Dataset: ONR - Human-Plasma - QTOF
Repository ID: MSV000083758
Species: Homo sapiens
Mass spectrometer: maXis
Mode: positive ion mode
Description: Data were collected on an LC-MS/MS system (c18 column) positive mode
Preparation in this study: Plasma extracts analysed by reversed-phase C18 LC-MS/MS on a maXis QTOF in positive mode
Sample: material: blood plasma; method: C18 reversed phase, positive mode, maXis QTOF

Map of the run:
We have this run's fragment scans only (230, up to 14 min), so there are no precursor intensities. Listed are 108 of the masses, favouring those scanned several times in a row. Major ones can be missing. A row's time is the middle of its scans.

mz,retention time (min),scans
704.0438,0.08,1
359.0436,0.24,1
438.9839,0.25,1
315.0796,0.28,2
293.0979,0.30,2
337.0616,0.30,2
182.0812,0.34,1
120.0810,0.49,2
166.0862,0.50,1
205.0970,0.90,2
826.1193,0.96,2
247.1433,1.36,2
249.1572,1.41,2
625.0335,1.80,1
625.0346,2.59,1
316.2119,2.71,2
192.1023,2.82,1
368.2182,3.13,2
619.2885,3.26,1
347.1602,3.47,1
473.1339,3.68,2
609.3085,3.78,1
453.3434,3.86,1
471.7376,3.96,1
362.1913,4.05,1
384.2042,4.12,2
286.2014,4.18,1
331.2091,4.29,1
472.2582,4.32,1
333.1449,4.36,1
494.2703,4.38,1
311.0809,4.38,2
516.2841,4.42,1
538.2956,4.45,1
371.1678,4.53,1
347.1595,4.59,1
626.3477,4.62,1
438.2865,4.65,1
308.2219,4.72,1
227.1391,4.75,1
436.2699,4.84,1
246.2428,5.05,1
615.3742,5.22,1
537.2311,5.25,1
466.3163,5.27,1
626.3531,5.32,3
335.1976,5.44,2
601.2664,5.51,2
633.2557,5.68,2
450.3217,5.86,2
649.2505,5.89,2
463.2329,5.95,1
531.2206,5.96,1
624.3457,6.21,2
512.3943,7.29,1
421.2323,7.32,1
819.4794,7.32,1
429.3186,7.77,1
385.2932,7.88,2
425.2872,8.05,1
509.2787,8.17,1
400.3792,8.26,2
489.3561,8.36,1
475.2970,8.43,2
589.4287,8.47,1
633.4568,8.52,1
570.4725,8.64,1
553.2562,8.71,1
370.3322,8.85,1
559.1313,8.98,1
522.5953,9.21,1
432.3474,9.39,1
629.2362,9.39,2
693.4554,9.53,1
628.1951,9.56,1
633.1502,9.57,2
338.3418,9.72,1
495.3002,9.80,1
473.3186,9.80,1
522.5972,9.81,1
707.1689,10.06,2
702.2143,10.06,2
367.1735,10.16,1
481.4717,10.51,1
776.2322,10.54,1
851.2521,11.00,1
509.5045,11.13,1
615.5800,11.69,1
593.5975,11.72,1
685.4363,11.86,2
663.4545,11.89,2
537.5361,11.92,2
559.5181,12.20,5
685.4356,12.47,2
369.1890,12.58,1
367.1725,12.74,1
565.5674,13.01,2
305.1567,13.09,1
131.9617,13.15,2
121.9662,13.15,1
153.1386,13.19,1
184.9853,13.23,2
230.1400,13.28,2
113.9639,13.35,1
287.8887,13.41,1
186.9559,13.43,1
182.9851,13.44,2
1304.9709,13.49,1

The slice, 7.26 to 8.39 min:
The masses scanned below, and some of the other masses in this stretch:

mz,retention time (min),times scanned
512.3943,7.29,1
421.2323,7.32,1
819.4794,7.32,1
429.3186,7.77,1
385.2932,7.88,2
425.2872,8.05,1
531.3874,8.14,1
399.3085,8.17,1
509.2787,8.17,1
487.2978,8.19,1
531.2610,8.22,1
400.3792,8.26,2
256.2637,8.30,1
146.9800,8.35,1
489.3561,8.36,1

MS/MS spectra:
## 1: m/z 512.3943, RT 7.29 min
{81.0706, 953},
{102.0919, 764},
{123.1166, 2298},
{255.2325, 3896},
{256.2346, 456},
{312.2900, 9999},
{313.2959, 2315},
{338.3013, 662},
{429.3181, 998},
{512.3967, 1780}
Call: Ion C29H54NO6+, likely [M+H]+ of C29H53NO6; structure open.
Ranked candidates for C29H53NO6 [M+H]+:
  CCCCCCCCCCCCCC(=O)OCCN1C(C)(C)CC(OC(=O)CCC(=O)O)CC1(C)C (in silico) 17%
  something else 83%
Fragment ions:
  81.0706 = C6H9+
  102.0919 = C5H12NO+
  123.1166 = C9H15+
  255.2325 = C16H31O2+
  312.2900 = C19H38NO2+
  512.3967 = precursor

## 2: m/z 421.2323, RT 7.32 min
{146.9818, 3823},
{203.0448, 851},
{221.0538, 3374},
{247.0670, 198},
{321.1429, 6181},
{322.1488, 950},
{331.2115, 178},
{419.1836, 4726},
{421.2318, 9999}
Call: Ion C18H39NaO7P+, likely [M+Na]+ of C18H39O7P; structure open.

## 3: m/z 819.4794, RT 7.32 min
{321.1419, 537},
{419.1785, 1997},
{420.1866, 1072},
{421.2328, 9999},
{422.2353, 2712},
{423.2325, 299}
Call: Ion formula probably C36H78NaO14P2+.
Fragment ions:
  421.2328 = C18H39NaO7P+

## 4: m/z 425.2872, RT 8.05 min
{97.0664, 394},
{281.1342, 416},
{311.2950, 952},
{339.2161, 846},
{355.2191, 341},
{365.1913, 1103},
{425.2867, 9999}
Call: Ion formula probably C22H42NaO6+. A better scan would help confirm this.

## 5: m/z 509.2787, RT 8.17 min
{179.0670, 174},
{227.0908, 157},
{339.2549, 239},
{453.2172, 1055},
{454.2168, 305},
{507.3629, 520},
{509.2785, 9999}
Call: Ion formula C29H43NaO4P+; adduct and structure open. This ion alone may not settle the call.

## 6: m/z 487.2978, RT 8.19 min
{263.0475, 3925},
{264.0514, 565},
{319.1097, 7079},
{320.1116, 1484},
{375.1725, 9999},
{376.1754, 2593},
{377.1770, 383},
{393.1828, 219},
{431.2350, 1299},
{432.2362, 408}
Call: Tentatively CC(C)(C)c1cc2c(c(C(C)(C)C)c1)OP(=O)(O)Oc1c(cc(C(C)(C)C)cc1C(C)(C)C)C2 (C29H43O4P, [M+H]+). Likely class: Organic phosphoric acids and derivatives.
Ranked candidates for C29H43O4P [M+H]+:
  CC(C)(C)c1cc2c(c(C(C)(C)C)c1)OP(=O)(O)Oc1c(cc(C(C)(C)C)cc1C(C)(C)C)C2 53%
  CC(C)(C)c1ccc2c(C(C)(C)C)c1Cc1c(C(C)(C)C)ccc(c1C(C)(C)C)OP(=O)(O)O2 4%
  COP1(=O)Oc2c(cc(C(C)(C)C)cc2C(C)(C)C)-c2cc(C(C)(C)C)cc(C(C)(C)C)c2O1 4%
  CC(C)(C)c1cc2c(c(C(C)(C)C)c1)Cc1c(cc(C(C)(C)C)cc1C(C)(C)C)OP(=O)(O)O2 4%
  something else 35%
Fragment ions:
  263.0475 = C13H12O4P+
  319.1097 = C17H20O4P+
  375.1725 = C21H28O4P+
  431.2350 = C25H36O4P+ (loss of C4H8)

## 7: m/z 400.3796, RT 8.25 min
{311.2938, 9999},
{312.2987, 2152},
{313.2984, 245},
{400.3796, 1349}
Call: Tentatively 2-hydroxyethyl-dimethyl-(2-octadecanoyloxyethyl)azanium, CCCCCCCCCCCCCCCCCC(=O)OCC[N+](C)(C)CCO or a related isomer (C24H50NO3, [M]+).
Fragment ions:
  311.2938 = C20H39O2+ (loss of C4H11NO)
  400.3796 = precursor

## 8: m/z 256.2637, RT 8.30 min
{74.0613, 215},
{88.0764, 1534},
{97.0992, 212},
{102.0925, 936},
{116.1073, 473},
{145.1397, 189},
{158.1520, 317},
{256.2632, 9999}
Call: Ion C16H34NO+, likely [M+H]+ of C16H33NO; structure open. A better scan would help confirm this.
Ranked candidates for C16H33NO [M+H]+:
  Palmitamide, CCCCCCCCCCCCCCCC(N)=O 35%
  something else 65%
Fragment ions:
  88.0764 = C4H10NO+
  116.1073 = C6H14NO+
  256.2632 = precursor

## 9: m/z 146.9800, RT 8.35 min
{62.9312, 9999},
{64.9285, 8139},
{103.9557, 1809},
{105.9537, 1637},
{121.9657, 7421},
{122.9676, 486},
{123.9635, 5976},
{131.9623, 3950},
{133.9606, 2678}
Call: Likely inorganic or metal-containing ion.

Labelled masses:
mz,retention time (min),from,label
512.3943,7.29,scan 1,probably C29H53NO6 [M+H]+
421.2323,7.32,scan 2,probably C18H39O7P [M+Na]+
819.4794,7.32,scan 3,tentatively C36H78NaO14P2+
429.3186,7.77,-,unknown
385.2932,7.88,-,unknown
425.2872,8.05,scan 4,tentatively C22H42NaO6+
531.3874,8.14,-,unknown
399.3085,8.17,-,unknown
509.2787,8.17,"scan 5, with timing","probably [M+Na]+ of the molecule that gives 487.2978 (C29H43O4P), usually a lab contaminant"
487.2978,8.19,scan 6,"tentatively CC(C)(C)c1cc2c(c(C(C)(C)C)c1)OP(=O)(O)Oc1c(cc(C(C)(C)C)cc1C(C)(C)C)C2, C29H43O4P [M+H]+, usually a lab contaminant"
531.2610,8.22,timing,"probably [M+2Na-H]+ of the molecule that gives 487.2978 (C29H43O4P), usually a lab contaminant"
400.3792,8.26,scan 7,"tentatively 2-hydroxyethyl-dimethyl-(2-octadecanoyloxyethyl)azanium or an isomer, C24H50NO3 [M]+, usually a lab contaminant"
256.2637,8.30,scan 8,probably C16H33NO [M+H]+
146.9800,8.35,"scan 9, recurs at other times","probably an inorganic or metal-containing ion (perhaps background, or a peak's tail)"
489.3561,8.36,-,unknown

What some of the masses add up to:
- At 8.19 min, 3 masses probably come from one molecule, tentatively CC(C)(C)c1cc2c(c(C(C)(C)C)c1)OP(=O)(O)Oc1c(cc(C(C)(C)C)cc1C(C)(C)C)C2 (C29H43O4P), usually a lab contaminant: 487.2978 [M+H]+, 509.2787 [M+Na]+ and 531.2610 [M+2Na-H]+.